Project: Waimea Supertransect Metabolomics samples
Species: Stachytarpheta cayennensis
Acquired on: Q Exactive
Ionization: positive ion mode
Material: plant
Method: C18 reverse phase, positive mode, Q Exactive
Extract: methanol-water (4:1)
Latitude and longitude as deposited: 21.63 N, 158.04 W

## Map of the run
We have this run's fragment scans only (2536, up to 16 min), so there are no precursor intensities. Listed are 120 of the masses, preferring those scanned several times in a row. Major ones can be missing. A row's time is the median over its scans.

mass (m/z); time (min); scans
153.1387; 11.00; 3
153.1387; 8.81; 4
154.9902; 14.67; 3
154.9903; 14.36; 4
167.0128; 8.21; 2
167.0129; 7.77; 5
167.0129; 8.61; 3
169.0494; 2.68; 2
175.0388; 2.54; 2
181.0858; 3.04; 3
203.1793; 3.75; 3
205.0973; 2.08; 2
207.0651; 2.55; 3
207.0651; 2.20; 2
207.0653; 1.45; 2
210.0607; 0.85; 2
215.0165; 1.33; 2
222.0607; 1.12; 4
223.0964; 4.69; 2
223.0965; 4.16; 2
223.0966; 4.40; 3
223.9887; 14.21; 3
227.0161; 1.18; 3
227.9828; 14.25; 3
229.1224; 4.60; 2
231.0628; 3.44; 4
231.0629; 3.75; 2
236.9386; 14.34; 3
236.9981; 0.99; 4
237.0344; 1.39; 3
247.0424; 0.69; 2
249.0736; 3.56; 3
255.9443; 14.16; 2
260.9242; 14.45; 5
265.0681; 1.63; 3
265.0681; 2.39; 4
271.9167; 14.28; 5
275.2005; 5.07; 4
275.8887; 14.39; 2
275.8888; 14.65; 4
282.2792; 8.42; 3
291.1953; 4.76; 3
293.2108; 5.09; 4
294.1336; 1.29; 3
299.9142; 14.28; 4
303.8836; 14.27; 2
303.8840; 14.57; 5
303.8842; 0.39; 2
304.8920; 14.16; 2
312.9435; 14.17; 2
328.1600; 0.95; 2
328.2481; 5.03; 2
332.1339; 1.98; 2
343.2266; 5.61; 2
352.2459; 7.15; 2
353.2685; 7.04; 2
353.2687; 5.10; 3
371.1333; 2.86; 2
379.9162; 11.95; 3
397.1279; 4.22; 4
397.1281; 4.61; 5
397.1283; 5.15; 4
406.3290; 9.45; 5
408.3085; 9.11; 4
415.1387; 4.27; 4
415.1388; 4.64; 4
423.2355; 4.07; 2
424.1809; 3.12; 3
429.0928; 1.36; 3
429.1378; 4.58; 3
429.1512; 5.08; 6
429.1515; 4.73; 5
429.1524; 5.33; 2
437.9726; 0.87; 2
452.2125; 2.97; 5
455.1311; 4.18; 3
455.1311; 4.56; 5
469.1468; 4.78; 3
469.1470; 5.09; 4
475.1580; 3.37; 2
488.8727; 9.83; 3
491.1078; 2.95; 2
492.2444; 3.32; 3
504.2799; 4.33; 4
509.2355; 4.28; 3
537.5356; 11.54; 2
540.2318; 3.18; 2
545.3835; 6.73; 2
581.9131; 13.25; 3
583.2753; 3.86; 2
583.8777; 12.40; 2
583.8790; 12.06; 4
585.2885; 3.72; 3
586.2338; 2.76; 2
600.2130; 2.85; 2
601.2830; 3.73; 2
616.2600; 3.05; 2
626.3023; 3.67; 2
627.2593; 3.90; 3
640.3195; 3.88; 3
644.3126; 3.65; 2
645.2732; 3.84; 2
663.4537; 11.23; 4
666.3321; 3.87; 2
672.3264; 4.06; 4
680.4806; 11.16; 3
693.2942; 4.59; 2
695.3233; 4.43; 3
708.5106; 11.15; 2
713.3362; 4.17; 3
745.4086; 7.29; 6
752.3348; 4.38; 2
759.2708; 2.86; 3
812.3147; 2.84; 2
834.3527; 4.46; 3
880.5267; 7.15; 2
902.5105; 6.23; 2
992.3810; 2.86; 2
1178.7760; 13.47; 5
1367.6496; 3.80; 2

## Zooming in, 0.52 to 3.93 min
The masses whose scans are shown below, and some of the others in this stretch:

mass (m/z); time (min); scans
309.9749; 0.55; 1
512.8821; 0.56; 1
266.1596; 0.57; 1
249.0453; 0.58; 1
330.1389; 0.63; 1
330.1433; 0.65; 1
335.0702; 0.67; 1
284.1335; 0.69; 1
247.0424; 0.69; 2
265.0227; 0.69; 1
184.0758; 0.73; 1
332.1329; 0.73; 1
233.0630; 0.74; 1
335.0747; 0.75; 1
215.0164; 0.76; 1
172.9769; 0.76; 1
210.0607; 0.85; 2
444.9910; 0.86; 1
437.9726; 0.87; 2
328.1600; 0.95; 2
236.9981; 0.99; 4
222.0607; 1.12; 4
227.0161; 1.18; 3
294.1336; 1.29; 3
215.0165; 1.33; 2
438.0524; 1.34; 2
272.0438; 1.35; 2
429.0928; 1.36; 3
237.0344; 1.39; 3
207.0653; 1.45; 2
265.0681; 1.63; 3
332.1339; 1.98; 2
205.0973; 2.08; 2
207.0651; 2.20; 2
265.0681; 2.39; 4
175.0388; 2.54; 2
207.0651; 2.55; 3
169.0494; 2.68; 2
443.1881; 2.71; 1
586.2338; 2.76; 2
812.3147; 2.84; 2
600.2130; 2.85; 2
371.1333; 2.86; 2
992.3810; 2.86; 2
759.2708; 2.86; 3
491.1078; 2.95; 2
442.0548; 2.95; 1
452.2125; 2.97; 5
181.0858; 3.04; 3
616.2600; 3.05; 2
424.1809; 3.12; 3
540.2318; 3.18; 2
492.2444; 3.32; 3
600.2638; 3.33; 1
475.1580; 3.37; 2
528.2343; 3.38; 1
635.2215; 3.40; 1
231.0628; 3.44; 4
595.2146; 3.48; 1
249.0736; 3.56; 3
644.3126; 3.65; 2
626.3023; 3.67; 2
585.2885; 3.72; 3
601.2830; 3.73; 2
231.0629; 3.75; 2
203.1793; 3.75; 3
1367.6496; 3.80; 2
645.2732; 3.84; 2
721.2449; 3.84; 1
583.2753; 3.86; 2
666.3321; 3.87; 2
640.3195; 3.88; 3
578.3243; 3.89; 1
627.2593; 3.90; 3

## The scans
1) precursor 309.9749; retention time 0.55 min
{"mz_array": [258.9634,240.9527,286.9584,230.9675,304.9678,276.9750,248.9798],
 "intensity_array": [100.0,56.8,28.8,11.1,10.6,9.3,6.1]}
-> Reads as inorganic or metal-containing ion.

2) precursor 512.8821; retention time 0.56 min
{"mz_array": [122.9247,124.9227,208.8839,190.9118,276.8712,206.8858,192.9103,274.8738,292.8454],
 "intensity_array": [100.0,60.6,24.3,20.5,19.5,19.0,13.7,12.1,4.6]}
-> Reads as inorganic or metal-containing ion.

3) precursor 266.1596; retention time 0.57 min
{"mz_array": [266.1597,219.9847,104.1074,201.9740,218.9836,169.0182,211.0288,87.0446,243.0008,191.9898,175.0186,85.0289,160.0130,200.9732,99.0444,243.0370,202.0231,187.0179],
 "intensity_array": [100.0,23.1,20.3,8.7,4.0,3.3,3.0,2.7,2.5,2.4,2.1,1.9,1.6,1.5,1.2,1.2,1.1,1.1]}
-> Ion formula C11H24NO6+; adduct and structure open. This scan alone may not settle the call.

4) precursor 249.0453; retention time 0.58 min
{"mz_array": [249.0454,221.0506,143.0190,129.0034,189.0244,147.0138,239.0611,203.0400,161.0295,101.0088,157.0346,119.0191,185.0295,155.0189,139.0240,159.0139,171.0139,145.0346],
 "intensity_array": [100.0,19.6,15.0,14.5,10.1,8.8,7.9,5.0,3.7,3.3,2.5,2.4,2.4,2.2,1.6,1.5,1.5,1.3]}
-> Mass differences fit CO to 221.0506, CH2O2 to 203.0400, C2H4O2 to 189.0244, CH2O2 + H2O to 185.0295.

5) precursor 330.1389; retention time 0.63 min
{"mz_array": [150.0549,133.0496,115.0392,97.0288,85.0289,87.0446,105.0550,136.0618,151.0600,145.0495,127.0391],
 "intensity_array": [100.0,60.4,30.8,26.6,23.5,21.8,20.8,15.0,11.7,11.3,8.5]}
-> Tentative composition C11H24NO10+. This scan alone may not settle the call.
Peak assignments:
  85.0289: C4H5O2+
  87.0446: C4H7O2+
  97.0288: C5H5O2+
  105.0550: C4H9O3+
  115.0392: C5H7O3+
  127.0391: C6H7O3+
  133.0496: C5H9O4+
  145.0495: C6H9O4+
  150.0549: C8H8NO2+

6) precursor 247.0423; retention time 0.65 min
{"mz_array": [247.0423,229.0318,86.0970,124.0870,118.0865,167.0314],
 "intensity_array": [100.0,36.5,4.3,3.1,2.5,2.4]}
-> Formula candidates: C5H15N2O5S2+ 0.14. Mass differences fit H2O to 229.0318.

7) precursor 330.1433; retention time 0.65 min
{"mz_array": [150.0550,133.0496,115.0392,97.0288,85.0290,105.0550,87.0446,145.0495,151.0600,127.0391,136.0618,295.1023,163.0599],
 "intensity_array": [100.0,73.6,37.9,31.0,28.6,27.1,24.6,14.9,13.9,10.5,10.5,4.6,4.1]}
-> Small ions: 150.0550 C8H8NO2+, 136.0618 C5H6N5+, 133.0496 C5H9O4+, 127.0391 C6H7O3+, 115.0392 C5H7O3+, 105.0550 C4H9O3+, 97.0288 C5H5O2+, 87.0446 C4H7O2+, 85.0290 C4H5O2+.

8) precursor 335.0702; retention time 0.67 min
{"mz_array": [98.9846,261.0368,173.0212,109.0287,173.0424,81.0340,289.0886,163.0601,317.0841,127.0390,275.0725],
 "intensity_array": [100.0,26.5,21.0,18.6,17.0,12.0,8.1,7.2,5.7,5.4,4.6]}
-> Small ions: 127.0390 C6H7O3+, 109.0287 C6H5O2+, 81.0340 C5H5O+.

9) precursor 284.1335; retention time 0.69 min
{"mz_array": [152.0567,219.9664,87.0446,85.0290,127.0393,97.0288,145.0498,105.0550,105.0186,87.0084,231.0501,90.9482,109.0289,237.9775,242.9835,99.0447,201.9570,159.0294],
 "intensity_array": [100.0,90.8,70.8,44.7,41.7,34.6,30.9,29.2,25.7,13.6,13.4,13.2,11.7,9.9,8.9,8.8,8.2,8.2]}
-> Ion C10H22NO8+, likely [M+NH4]+ of C10H18O8; structure open. This scan alone may not settle the call.
Peak assignments:
  85.0290: C4H5O2+
  87.0084: C3H3O3+
  87.0446: C4H7O2+
  97.0288: C5H5O2+
  99.0447: C5H7O2+
  105.0186: C3H5O4+
  105.0550: C4H9O3+
  109.0289: C6H5O2+
  127.0393: C6H7O3+
  145.0498: C6H9O4+

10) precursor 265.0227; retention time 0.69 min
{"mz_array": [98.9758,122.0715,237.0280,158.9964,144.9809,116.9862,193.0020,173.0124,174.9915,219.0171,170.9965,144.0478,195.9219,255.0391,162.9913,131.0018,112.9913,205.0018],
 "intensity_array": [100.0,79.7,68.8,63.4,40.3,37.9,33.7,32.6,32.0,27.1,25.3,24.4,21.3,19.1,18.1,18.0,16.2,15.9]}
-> Reads as calcium adduct ion (CaC7H13O8+).

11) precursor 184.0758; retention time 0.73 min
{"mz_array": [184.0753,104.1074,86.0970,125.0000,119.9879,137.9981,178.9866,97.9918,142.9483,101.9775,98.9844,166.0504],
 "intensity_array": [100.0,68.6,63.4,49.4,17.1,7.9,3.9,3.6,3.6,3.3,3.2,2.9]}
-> Small ions: 104.1074 C5H14NO+, 86.0970 C5H12N+.

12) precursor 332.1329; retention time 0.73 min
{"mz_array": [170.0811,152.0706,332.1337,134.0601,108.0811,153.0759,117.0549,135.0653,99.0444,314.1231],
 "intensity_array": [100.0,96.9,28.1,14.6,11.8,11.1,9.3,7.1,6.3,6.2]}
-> [M+H]+ of C14H21NO8; a weak lead is Pyridoxine + O-Hex, Cc1ncc(COC2OC(CO)C(O)C(O)C2O)c(CO)c1O or something close to it.
Peak assignments:
  99.0444: C5H7O2+
  108.0811: C7H10N+
  117.0549: C5H9O3+
  134.0601: C8H8NO+
  152.0706: C8H10NO2+
  170.0811: C8H12NO3+
  332.1337: C14H22NO8+ precursor
Possible structures for C14H21NO8 [M+H]+ (probability):
  Pyridoxine + O-Hex, Cc1ncc(COC2OC(CO)C(O)C(O)C2O)c(CO)c1O: 25%
  other: 75%

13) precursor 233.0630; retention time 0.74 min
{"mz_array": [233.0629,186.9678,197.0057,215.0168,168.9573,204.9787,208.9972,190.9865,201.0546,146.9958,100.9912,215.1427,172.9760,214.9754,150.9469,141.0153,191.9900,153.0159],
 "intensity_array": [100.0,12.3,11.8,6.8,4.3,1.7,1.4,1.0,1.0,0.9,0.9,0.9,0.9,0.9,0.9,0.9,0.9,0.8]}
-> Tentative composition C7H14NaO7+. Another ion of the same compound would help confirm this.

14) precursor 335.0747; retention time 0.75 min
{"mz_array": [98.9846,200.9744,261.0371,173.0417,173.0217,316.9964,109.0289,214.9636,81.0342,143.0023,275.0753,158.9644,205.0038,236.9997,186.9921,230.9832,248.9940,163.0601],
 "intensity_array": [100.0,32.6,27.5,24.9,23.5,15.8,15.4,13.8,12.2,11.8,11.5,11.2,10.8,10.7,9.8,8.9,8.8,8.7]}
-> Ion C9H20O11P+, likely [M+H]+ of C9H19O11P; structure open. This scan alone may not settle the call.
Peak assignments:
  81.0342: C5H5O+
  98.9846: H4O4P+
  109.0289: C6H5O2+
  163.0601: C6H11O5+
  173.0217: C3H10O6P+
  261.0371: C6H14O9P+
Possible structures for C9H19O11P [M+H]+ (probability):
  Glycerylphosphoinositol, O=P(O)(OCC(O)CO)OC1C(O)C(O)C(O)C(O)C1O: 28%
  O=P(O)(OCC(O)CO)OC1OC(CO)C(O)C(O)C1O: 3%
  other: 69%

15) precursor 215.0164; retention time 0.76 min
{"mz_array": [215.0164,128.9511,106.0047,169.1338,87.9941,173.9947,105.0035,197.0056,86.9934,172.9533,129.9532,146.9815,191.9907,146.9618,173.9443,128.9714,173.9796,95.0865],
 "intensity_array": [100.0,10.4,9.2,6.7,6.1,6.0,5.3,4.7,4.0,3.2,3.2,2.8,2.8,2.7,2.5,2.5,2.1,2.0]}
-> Ion formula C6H8NaO7+; adduct and structure open. This scan alone may not settle the call.

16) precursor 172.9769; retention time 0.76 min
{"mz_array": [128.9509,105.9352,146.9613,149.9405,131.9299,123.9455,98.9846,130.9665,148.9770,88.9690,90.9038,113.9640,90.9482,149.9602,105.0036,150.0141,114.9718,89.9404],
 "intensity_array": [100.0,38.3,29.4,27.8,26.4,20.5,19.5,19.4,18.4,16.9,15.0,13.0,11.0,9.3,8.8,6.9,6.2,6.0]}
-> Reads as inorganic or metal-containing ion.

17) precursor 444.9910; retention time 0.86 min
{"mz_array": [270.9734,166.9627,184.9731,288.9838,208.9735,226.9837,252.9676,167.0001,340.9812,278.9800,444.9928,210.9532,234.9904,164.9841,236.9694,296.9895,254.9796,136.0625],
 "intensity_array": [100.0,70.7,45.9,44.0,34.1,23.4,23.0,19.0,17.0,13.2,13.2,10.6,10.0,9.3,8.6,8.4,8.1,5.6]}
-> Reads as inorganic or metal-containing ion.

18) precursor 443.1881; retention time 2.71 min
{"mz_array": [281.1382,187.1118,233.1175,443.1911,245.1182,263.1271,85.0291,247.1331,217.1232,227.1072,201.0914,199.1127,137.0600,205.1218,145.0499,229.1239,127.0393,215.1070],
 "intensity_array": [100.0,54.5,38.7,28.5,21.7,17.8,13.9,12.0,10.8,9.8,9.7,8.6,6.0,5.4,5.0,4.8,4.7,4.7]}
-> Small ions: 145.0499 C6H9O4+, 137.0600 C8H9O2+.

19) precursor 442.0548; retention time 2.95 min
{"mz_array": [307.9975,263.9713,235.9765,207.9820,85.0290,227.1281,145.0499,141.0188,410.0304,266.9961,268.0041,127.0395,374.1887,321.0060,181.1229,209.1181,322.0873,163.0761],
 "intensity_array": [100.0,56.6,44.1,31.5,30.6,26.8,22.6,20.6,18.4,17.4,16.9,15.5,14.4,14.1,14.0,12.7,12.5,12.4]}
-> Mass differences fit CH4O to 410.0304. Small ions: 145.0499 C6H9O4+, 141.0188 C6H5O4+, 127.0395 C6H7O3+, 85.0290 C4H5O2+.

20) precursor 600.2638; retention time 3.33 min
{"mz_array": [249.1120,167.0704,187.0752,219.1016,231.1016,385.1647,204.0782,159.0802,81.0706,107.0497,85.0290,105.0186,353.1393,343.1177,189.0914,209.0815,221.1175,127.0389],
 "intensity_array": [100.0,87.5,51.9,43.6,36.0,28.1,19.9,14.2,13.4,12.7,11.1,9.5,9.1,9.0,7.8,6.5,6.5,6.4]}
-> Ion C28H42NO13+, likely [M+NH4]+ of C28H38O13; structure open.
Peak assignments:
  81.0706: C6H9+
  85.0290: C4H5O2+
  105.0186: C3H5O4+
  107.0497: C7H7O+
  127.0389: C6H7O3+
  159.0802: C11H11O+
  167.0704: C9H11O3+
  187.0752: C12H11O2+
  189.0914: C12H13O2+
  204.0782: C12H12O3+•
  209.0815: C11H13O4+
  219.1016: C13H15O3+
  221.1175: C13H17O3+
  231.1016: C14H15O3+
  249.1120: C14H17O4+

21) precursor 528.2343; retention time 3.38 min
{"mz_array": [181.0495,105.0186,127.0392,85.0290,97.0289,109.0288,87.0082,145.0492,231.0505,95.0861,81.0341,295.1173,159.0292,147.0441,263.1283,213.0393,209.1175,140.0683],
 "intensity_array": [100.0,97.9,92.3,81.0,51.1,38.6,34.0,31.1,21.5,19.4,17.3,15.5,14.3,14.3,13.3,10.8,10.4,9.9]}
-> Tentative composition C27H34N3O8+.
Peak assignments:
  81.0341: C5H5O+
  85.0290: C4H5O2+
  87.0082: C3H3O3+
  95.0861: C7H11+
  97.0289: C5H5O2+
  105.0186: C3H5O4+
  109.0288: C6H5O2+
  127.0392: C6H7O3+
  145.0492: C6H9O4+
  147.0441: C9H7O2+
  159.0292: C6H7O5+
  181.0495: C9H9O4+
  209.1175: C12H17O3+
  213.0393: C9H9O6+
  231.0505: C9H11O7+
  263.1283: C15H19O4+

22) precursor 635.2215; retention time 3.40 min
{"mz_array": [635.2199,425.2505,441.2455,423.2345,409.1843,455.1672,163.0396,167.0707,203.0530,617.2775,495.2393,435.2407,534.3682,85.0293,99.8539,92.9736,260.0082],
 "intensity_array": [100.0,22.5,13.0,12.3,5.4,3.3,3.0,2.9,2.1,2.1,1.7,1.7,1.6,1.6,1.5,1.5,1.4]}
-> Formula candidates: C28H40KN2O12+ 0.09. Small ions: 167.0707 C9H11O3+.

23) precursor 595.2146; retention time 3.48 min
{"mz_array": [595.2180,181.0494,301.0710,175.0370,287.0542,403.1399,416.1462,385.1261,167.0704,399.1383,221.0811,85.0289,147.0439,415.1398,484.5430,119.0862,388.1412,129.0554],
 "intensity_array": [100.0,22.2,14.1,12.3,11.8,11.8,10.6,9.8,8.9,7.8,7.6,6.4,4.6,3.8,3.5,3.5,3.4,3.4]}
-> Small ions: 129.0554 C6H9O3+, 119.0862 C9H11+, 85.0289 C4H5O2+.

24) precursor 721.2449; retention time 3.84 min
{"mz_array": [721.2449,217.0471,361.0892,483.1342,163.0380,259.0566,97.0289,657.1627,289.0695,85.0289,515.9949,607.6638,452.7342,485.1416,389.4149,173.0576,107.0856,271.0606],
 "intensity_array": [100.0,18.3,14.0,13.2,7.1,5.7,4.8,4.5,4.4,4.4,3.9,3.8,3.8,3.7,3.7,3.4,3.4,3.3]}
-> Small ions: 107.0856 C8H11+, 97.0289 C5H5O2+, 85.0289 C4H5O2+.

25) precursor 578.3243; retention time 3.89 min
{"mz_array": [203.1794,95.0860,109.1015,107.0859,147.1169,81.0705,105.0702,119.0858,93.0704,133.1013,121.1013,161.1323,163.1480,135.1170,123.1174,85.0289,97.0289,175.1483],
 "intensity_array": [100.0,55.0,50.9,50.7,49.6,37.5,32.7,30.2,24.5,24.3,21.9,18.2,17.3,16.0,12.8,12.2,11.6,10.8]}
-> Formula candidates: C31H49NO7P+ 0.63. Top candidate: [M+H]+ of C31H48NO7P. If C31H49NO7P+: assigned product ions: 203.1794 C15H23+, 175.1483 C13H19+, 163.1480 C12H19+, 161.1323 C12H17+, 147.1169 C11H15+, 135.1170 C10H15+, 133.1013 C10H13+, 123.1174 C9H15+, 121.1013 C9H13+, 119.0858 C9H11+, 109.1015 C8H13+, 107.0859 C8H11+, 105.0702 C8H9+, 97.0289 C5H5O2+, 95.0860 C7H11+, 93.0704 C7H9+, 85.0289 C4H5O2+, 81.0705 C6H9+.

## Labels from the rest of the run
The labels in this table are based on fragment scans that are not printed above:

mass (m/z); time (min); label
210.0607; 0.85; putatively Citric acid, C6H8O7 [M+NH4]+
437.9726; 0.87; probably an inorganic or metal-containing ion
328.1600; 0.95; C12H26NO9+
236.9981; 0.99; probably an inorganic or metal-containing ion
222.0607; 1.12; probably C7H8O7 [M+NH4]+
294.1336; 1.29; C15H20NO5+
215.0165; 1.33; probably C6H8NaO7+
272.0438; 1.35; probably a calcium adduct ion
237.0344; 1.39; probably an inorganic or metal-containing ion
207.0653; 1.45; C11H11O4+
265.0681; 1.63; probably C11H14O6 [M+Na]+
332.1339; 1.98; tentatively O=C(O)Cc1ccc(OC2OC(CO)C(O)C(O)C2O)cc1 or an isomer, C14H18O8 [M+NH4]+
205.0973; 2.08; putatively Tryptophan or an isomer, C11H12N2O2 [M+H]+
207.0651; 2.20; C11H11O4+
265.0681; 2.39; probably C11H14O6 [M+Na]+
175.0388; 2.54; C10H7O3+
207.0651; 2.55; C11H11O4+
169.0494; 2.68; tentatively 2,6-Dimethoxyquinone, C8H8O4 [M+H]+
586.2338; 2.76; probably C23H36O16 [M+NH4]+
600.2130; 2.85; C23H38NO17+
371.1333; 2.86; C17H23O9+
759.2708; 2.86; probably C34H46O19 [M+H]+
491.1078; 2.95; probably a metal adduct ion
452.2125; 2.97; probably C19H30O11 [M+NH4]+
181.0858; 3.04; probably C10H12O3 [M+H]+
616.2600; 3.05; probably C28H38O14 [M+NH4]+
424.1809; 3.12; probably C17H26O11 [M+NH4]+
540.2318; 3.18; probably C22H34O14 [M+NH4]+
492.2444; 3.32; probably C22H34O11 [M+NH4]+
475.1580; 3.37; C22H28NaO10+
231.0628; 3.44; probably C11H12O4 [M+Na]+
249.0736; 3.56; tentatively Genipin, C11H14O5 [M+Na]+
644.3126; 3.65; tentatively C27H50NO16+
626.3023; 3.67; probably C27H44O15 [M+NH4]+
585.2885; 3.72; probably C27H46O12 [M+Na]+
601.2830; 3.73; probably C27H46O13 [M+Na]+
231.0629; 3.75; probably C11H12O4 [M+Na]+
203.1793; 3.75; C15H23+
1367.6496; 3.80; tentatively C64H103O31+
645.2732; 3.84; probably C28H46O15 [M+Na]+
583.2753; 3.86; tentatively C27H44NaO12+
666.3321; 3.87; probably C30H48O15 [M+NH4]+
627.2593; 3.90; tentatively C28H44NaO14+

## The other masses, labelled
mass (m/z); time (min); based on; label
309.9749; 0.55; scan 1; probably an inorganic or metal-containing ion
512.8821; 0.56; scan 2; probably an inorganic or metal-containing ion
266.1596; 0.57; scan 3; probably C11H24NO6+
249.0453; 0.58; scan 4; not assigned
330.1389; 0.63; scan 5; tentatively C11H24NO10+
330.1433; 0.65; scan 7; not assigned
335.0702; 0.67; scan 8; not assigned
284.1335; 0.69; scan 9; probably C10H18O8 [M+NH4]+
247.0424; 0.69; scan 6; not assigned
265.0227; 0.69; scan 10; probably a calcium adduct ion
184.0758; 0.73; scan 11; not assigned
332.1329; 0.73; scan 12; tentatively Pyridoxine + O-Hex or an isomer, C14H21NO8 [M+H]+
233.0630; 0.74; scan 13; tentatively C7H14NaO7+
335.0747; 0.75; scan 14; probably C9H19O11P [M+H]+
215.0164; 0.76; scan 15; probably C6H8NaO7+
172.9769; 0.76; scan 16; probably an inorganic or metal-containing ion
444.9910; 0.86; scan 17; probably an inorganic or metal-containing ion
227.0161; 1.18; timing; probably [M+Na]+ of the molecule that gives 222.0607 (C7H8O7)
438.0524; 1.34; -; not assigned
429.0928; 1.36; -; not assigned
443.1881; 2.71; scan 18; not assigned
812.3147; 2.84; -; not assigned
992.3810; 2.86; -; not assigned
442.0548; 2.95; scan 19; not assigned
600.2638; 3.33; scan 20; probably C28H38O13 [M+NH4]+
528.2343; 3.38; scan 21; tentatively C27H34N3O8+
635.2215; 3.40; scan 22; not assigned
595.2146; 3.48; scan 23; not assigned
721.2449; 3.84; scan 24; not assigned
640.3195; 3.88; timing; probably [M+NH4]+ of the molecule that gives 645.2732 (C28H46O15)
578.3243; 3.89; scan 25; not assigned

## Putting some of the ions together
- At 1.12 min, 2 masses probably come from one molecule, C7H8O7: 222.0607 [M+NH4]+ and 227.0161 [M+Na]+.
- At 3.84 min, 2 masses probably come from one molecule, C28H46O15: 645.2732 [M+Na]+ and 640.3195 [M+NH4]+.